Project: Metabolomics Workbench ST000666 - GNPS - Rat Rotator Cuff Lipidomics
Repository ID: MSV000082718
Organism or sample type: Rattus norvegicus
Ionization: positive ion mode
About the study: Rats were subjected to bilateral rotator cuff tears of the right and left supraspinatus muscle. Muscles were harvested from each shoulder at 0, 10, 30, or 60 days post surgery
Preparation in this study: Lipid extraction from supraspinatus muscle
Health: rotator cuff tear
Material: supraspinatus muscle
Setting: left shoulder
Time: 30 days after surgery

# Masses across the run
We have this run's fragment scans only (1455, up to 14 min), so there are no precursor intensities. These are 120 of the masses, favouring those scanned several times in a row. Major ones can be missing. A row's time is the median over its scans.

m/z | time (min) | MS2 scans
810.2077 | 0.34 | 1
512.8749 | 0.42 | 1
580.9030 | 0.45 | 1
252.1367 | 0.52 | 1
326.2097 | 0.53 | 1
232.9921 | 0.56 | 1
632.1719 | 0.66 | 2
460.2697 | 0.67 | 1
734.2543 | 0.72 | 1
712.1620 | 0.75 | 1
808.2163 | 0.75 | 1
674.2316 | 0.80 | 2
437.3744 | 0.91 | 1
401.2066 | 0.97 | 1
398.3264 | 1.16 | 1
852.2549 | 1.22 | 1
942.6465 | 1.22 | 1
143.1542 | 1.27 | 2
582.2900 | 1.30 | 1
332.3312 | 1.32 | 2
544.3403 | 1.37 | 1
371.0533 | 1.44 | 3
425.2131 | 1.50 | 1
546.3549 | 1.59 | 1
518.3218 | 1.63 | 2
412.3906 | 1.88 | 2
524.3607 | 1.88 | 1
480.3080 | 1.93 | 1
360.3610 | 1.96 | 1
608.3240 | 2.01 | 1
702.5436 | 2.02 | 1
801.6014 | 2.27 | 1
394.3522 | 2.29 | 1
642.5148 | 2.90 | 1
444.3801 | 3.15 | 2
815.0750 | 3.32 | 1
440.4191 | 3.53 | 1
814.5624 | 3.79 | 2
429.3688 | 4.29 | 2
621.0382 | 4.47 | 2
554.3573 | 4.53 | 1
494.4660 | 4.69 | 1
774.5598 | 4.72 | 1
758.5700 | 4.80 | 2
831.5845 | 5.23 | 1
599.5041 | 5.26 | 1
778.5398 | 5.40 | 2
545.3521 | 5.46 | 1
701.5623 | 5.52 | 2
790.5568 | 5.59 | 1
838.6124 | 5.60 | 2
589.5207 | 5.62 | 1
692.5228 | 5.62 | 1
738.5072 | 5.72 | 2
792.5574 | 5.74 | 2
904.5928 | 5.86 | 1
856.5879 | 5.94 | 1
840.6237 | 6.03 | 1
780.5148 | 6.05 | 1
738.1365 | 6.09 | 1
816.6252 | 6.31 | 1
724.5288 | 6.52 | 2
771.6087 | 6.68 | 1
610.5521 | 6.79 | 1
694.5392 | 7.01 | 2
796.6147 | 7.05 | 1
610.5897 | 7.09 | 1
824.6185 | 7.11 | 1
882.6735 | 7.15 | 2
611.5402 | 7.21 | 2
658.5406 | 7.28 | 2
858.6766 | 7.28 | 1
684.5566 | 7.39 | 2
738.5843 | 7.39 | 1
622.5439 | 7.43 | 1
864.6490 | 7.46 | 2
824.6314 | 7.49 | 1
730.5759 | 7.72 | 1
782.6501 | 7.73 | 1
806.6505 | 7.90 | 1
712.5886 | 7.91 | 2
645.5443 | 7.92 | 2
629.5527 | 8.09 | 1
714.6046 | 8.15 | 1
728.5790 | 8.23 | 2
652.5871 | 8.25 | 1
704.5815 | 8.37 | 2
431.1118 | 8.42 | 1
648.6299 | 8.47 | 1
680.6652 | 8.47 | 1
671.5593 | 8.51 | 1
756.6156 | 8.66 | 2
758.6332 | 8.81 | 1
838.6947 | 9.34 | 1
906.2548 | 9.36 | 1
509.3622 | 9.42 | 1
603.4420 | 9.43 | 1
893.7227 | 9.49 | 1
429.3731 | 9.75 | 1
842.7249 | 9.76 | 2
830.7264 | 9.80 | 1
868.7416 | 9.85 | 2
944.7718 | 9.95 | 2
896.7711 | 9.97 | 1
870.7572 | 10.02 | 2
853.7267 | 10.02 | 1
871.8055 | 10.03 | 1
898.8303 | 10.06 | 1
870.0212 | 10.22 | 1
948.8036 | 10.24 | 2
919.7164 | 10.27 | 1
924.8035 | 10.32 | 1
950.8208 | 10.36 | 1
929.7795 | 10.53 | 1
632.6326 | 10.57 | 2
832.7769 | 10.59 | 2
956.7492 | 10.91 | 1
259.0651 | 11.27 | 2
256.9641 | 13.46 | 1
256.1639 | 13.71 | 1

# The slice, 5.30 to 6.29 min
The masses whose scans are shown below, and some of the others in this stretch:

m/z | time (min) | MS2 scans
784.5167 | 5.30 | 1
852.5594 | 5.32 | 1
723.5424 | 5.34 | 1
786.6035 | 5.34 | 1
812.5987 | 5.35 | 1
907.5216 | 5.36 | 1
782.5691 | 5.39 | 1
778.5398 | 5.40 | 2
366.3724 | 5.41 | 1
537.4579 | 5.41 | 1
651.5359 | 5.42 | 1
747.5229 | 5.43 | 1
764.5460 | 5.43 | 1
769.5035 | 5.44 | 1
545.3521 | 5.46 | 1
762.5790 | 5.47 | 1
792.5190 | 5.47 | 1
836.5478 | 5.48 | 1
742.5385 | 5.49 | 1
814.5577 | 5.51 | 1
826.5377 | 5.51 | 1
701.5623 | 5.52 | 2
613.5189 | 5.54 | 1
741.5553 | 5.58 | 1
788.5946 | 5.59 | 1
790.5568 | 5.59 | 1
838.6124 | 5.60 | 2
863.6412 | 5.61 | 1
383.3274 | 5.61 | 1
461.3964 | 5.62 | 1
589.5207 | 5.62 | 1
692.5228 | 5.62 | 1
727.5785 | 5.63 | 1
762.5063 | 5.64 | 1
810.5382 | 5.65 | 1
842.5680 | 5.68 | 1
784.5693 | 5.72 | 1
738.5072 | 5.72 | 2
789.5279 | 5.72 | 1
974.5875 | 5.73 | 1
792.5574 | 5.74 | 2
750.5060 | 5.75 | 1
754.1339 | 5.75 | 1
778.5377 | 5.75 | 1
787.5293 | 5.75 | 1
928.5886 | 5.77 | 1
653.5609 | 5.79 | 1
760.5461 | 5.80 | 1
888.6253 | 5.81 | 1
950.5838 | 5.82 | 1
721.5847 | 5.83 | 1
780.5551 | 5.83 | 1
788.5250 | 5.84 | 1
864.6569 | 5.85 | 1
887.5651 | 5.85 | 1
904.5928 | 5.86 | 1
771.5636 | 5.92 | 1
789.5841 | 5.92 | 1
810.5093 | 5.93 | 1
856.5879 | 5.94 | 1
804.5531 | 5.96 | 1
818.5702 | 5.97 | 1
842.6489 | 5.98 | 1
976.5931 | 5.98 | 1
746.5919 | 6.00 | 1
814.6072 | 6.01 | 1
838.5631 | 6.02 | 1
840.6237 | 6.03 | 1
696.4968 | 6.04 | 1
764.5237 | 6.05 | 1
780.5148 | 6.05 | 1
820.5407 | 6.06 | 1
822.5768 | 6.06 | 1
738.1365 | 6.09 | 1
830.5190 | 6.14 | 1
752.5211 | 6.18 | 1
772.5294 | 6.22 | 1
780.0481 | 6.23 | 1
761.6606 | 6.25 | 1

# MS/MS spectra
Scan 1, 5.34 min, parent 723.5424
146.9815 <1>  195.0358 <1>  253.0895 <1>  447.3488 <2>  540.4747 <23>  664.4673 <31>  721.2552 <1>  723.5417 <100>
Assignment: Tentatively the lipid SM 34:2;O2 (C39H77N2O6P, [M+Na]+). Estimated probability 0.55.
Assigned peaks:
- 723.5417 = precursor
- 664.4673 = C36H68NNaO6P+
- 540.4747 = C34H63NNaO2+

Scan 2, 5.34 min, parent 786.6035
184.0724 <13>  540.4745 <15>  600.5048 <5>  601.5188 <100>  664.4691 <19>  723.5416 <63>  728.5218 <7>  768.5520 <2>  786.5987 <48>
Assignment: Best ion formula, uncertain: C44H85NO8P+. Estimated probability 0.81.
Assigned peaks:
- 786.5987 = precursor
- 728.5218 = C40H75NO8P+
- 601.5188 = C39H69O4+

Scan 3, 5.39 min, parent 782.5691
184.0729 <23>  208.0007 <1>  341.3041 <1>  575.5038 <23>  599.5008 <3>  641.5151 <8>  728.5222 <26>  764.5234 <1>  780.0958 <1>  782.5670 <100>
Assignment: C44H81NO8P+; most likely C44H80NO8P as [M+H]+. No structure assigned. Estimated probability 0.81. Likely class: Glycerophospholipids.
Assigned peaks:
- 782.5670 = precursor
- 728.5222 = C40H75NO8P+
- 575.5038 = C37H67O4+
- 184.0729 = C5H15NO4P+

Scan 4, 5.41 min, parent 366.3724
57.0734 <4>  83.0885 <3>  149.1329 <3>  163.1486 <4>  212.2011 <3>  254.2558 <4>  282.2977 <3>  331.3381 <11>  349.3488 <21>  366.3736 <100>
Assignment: Tentatively the lipid FA 24:1 amide (C24H47NO, [M+H]+). Estimated probability 0.59.
Assigned peaks:
- 366.3736 = precursor
- 349.3488 = C24H45O+
- 331.3381 = C24H43+
- 212.2011 = C13H26NO+
- 163.1486 = C12H19+
- 149.1329 = C11H17+

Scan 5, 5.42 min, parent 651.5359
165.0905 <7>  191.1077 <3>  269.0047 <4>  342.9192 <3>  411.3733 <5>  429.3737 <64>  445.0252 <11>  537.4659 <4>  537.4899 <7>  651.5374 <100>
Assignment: Best ion formula, uncertain: C43H71O4+. Estimated probability 0.56.
Assigned peaks:
- 651.5374 = precursor
- 537.4899 = C34H65O4+
- 537.4659 = C37H61O2+
- 429.3737 = C29H49O2+
- 191.1077 = C12H15O2+
- 165.0905 = C10H13O2+

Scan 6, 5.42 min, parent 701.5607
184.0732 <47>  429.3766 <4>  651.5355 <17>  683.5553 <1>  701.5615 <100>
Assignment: Level 3: SM 34:2;O2 | C39H77N2O6P | [M+H]+.
Assigned peaks:
- 701.5615 = precursor
- 184.0732 = C5H15NO4P+

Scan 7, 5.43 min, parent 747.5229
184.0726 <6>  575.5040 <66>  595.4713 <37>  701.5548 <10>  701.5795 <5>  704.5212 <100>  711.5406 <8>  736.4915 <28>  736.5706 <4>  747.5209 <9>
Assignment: Best ion formula, uncertain: C40H76O10P+. This ion alone may not settle the call. Some main peaks are unassigned, so the spectrum may be mixed.

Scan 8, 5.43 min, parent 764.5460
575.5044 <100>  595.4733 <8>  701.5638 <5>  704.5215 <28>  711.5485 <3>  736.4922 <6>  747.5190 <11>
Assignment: Composition C40H79NO10P+; not identified further. Estimated probability 0.97. Likely class: Glycerophospholipids.
Assigned peaks:
- 747.5190 = C40H76O10P+
- 704.5215 = C38H75NO8P+
- 575.5044 = C37H67O4+

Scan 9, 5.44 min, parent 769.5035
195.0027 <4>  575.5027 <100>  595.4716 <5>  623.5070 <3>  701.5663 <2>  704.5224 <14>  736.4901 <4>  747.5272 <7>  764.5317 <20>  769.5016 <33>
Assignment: Best ion formula, uncertain: C40H75NaO10P+.

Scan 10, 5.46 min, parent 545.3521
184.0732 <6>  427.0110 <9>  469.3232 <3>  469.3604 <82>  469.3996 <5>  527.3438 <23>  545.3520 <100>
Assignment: Candidate ion formulas, none certain: C28H54N2O4PS+ 0.60. Top candidate: [M+H]+ of C28H53N2O4PS. Assuming C28H54N2O4PS+: assigned ions: 527.3438 C28H52N2O3PS+, 184.0732 C5H15NO4P+. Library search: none.

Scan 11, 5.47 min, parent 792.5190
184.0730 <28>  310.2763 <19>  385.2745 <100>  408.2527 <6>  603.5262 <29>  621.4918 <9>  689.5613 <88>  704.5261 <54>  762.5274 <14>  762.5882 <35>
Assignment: Tentatively the lipid PS O-38:7 (C44H74NO9P, [M+H]+). Estimated probability 0.61.
Assigned peaks:
- 689.5613 = C42H75NO6+•
- 385.2745 = C25H37O3+
- 184.0730 = C5H15NO4P+

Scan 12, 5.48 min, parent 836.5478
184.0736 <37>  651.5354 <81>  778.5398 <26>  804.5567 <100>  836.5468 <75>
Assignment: Best ion formula, uncertain: C46H79NO10P+. Estimated probability 0.78. Likely class: Glycerophospholipids.
Assigned peaks:
- 836.5468 = precursor
- 778.5398 = C44H77NO8P+
- 184.0736 = C5H15NO4P+

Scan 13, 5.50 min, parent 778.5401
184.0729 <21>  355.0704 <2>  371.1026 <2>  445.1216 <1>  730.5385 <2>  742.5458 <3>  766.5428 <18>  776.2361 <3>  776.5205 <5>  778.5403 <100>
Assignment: phosphatidylcholine; PC 36:6; C44H76NO8P; [M+H]+.
Assigned peaks:
- 778.5403 = precursor
- 184.0729 = C5H15NO4P+

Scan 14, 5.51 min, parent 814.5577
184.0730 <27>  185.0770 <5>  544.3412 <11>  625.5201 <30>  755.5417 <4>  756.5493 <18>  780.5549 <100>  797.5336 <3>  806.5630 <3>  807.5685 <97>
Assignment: Level 4: C44H81NO10P+.
Assigned peaks:
- 544.3412 = C28H51NO7P+
- 184.0730 = C5H15NO4P+

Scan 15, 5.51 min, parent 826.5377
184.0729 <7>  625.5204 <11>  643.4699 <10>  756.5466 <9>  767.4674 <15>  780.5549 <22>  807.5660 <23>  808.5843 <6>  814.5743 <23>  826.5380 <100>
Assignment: Best ion formula, uncertain: C46H78NNaO8P+. A better scan would help confirm this.

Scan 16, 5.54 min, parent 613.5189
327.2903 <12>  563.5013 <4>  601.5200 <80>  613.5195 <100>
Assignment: Candidate ion formulas, none certain: C40H69O4+ 0.80. Top candidate: [M+H]+ of C40H68O4. Assuming C40H69O4+: peaks explained: 563.5013 C36H67O4+, 327.2903 C20H39O3+. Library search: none.

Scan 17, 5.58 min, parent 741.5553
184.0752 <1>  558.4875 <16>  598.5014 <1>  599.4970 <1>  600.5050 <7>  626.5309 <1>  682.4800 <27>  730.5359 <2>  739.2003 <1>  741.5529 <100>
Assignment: C39H79N2NaO7P+; most likely C39H79N2O7P as [M+Na]+. No structure assigned. Estimated probability 0.96.
Assigned peaks:
- 741.5529 = precursor
- 682.4800 = C36H70NNaO7P+
- 184.0752 = C12H10NO+

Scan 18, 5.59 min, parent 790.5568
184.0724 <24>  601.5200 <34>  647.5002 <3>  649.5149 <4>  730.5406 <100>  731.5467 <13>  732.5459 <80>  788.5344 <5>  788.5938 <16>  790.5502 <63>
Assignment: Formula only (level 4): ion C42H81NO10P+; adduct uncertain.
Assigned peaks:
- 730.5406 = C40H77NO8P+
- 601.5200 = C39H69O4+

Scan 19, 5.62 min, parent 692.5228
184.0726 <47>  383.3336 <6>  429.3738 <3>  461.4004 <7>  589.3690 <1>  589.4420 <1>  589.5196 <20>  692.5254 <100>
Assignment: Level 3: PC 29:0 | C37H74NO8P | [M+H]+.
Assigned peaks:
- 692.5254 = precursor
- 184.0726 = C5H15NO4P+

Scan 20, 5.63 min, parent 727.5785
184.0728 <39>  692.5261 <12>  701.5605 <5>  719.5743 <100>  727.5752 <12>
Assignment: Best ion formula, uncertain: C41H80N2O6P+. Some main peaks are unassigned, so the spectrum may be mixed.

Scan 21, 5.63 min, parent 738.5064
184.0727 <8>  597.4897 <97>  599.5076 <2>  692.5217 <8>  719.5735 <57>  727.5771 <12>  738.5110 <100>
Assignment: Best ion formula, uncertain: C41H73NO8P+. Estimated probability 0.85.
Assigned peaks:
- 738.5110 = precursor
- 597.4897 = C39H65O4+
- 184.0727 = C5H15NO4P+

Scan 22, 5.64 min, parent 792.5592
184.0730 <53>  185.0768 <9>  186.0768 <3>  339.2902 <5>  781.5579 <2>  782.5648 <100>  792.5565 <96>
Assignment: Best ion formula, uncertain: C45H79NO8P+.

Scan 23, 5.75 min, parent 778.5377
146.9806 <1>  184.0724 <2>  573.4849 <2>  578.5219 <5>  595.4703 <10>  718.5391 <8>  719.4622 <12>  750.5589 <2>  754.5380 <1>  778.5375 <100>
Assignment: Tentatively the lipid PC 34:3 (C42H78NO8P, [M+Na]+). Estimated probability 0.69.
Assigned peaks:
- 778.5375 = precursor
- 719.4622 = C39H69NaO8P+
- 573.4849 = C35H66NaO4+

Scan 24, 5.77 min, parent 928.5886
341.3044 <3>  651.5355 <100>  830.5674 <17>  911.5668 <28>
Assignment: Tentatively the lipid PI 40:6 (C49H83O13P, [M+NH4]+). Estimated probability 0.58.
Assigned peaks:
- 911.5668 = C49H84O13P+

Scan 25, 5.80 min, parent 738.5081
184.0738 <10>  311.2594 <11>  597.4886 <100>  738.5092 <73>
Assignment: Composition C41H73NO8P+; not identified further. Estimated probability 0.99. Likely class: Glycerophospholipids.
Assigned peaks:
- 738.5092 = precursor
- 597.4886 = C39H65O4+
- 311.2594 = C19H35O3+
- 184.0738 = C5H15NO4P+

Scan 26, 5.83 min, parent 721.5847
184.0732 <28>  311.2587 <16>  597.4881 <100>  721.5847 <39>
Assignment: Candidate ion formulas, none certain: C39H82N2O7P+ 0.16. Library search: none.

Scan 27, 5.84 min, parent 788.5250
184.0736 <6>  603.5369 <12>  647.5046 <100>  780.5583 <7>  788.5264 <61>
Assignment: Composition C45H75NO8P+; not identified further. Estimated probability 0.90. Likely class: Glycerophospholipids.
Assigned peaks:
- 788.5264 = precursor
- 647.5046 = C43H67O4+
- 603.5369 = C39H71O4+
- 184.0736 = C5H15NO4P+

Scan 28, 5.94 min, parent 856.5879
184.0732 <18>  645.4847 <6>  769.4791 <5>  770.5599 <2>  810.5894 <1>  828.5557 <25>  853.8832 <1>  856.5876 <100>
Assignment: [M+H]+ of PC 42:9, C50H82NO8P (rule-based lipid annotation).
Assigned peaks:
- 856.5876 = precursor
- 828.5557 = C48H79NO8P+
- 769.4791 = C45H70O8P+
- 645.4847 = C36H70O7P+
- 184.0732 = C5H15NO4P+

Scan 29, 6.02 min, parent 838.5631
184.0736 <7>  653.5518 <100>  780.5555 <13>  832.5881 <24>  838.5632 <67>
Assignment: Fragments are those of a phosphatidylserine. Mass fits PS 40:5, C46H80NO10P, as [M+H]+. Sum composition; the individual chains are not resolved.
Assigned peaks:
- 838.5632 = precursor
- 780.5555 = C44H79NO8P+

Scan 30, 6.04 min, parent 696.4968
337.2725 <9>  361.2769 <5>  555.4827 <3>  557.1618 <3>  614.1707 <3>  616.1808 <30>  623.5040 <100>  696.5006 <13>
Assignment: Best ion formula, uncertain: C39H71NO7P+. Estimated probability 0.73.
Assigned peaks:
- 696.5006 = precursor
- 623.5040 = C37H70NO4P+•
- 337.2725 = C21H37O3+

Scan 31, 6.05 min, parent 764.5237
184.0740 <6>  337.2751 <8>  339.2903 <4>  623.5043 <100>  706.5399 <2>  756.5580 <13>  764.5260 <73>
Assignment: Composition C43H75NO8P+; not identified further. Estimated probability 0.99. Likely class: Glycerophospholipids.
Assigned peaks:
- 764.5260 = precursor
- 623.5043 = C41H67O4+
- 337.2751 = C21H37O3+
- 184.0740 = C5H15NO4P+

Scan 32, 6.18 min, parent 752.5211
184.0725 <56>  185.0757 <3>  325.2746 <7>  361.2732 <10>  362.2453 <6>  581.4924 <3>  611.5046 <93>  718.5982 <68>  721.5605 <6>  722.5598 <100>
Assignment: Precursor ion composition C42H75NO8P+; no structure assigned.
Assigned peaks:
- 611.5046 = C40H67O4+
- 362.2453 = C18H37NO4P+
- 361.2732 = C23H37O3+
- 325.2746 = C20H37O3+

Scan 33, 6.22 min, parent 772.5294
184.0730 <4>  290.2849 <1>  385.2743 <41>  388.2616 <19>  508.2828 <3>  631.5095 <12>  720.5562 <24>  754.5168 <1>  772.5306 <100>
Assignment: Composition C45H75NO7P+; not identified further. Estimated probability 1.00. Likely class: Glycerophospholipids.
Assigned peaks:
- 772.5306 = precursor
- 631.5095 = C43H67O3+
- 508.2828 = C27H43NO6P+
- 388.2616 = C20H39NO4P+
- 385.2743 = C25H37O3+
- 184.0730 = C5H15NO4P+

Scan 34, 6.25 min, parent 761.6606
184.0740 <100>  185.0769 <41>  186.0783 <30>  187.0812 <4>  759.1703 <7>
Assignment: C43H90N2O6P+; most likely C43H89N2O6P as [M+H]+. No structure assigned. Estimated probability 0.86.
Assigned peaks:
- 184.0740 = C5H15NO4P+

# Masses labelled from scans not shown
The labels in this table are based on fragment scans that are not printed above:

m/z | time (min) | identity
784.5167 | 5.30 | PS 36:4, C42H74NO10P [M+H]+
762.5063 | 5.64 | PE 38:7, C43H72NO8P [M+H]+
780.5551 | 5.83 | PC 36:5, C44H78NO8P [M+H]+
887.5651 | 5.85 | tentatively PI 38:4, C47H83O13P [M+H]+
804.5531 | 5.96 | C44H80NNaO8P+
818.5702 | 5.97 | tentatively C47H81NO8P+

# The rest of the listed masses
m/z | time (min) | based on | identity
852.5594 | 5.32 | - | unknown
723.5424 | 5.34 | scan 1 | tentatively SM 34:2;O2, C39H77N2O6P [M+Na]+
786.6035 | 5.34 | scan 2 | tentatively C44H85NO8P+
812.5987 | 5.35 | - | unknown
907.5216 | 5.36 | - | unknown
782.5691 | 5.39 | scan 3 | probably C44H80NO8P [M+H]+
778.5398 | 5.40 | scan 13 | PC 36:6, C44H76NO8P [M+H]+
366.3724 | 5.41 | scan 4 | tentatively FA 24:1 amide, C24H47NO [M+H]+, usually a lab contaminant
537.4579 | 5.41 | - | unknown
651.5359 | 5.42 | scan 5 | tentatively C43H71O4+
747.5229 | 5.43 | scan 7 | tentatively C40H76O10P+ (the spectrum may be mixed)
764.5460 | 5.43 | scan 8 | C40H79NO10P+
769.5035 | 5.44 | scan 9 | tentatively C40H75NaO10P+
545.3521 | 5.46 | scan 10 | unknown
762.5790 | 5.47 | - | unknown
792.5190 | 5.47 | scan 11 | tentatively PS O-38:7, C44H74NO9P [M+H]+
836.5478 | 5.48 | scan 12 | tentatively C46H79NO10P+
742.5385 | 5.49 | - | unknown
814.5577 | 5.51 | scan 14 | C44H81NO10P+
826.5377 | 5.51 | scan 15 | tentatively C46H78NNaO8P+
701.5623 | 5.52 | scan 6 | SM 34:2;O2, C39H77N2O6P [M+H]+
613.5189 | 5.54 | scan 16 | unknown
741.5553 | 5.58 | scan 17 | probably C39H79N2O7P [M+Na]+
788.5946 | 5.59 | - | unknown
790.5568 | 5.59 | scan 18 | C42H81NO10P+
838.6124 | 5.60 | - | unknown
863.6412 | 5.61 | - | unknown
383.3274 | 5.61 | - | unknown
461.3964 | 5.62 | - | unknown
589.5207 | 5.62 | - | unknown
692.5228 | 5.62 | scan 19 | PC 29:0, C37H74NO8P [M+H]+
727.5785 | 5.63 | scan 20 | tentatively C41H80N2O6P+ (the spectrum may be mixed)
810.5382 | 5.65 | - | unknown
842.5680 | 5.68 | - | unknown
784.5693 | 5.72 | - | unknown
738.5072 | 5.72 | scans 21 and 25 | tentatively C41H73NO8P+
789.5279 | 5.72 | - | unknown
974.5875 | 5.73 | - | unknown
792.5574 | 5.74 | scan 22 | tentatively C45H79NO8P+
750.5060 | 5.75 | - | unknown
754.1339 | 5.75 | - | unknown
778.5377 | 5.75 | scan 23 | tentatively PC 34:3, C42H78NO8P [M+Na]+
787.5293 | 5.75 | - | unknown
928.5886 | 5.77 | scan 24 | tentatively PI 40:6, C49H83O13P [M+NH4]+
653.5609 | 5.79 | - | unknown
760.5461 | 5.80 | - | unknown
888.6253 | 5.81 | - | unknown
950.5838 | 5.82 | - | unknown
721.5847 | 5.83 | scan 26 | unknown
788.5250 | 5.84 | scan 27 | C45H75NO8P+
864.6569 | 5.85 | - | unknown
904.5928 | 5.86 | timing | probably [M+NH4]+ of the molecule that gives 887.5651 (tentatively PI 38:4)
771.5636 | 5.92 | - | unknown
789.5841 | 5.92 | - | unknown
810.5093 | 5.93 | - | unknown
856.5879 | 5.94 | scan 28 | PC 42:9, C50H82NO8P [M+H]+
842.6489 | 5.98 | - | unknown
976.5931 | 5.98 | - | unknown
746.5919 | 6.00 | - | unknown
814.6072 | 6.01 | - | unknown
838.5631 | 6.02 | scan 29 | PS 40:5, C46H80NO10P [M+H]+
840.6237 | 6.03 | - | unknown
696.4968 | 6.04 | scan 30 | tentatively C39H71NO7P+
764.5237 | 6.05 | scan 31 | C43H75NO8P+
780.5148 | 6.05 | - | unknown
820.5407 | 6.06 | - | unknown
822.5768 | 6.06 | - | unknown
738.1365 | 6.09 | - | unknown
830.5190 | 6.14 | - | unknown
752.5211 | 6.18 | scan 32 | C42H75NO8P+
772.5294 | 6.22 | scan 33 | C45H75NO7P+
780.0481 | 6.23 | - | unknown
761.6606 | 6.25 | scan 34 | probably C43H89N2O6P [M+H]+

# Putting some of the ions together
- At 5.85 min, 2 masses probably come from one molecule, tentatively PI 38:4 (C47H83O13P): 887.5651 [M+H]+ and 904.5928 [M+NH4]+.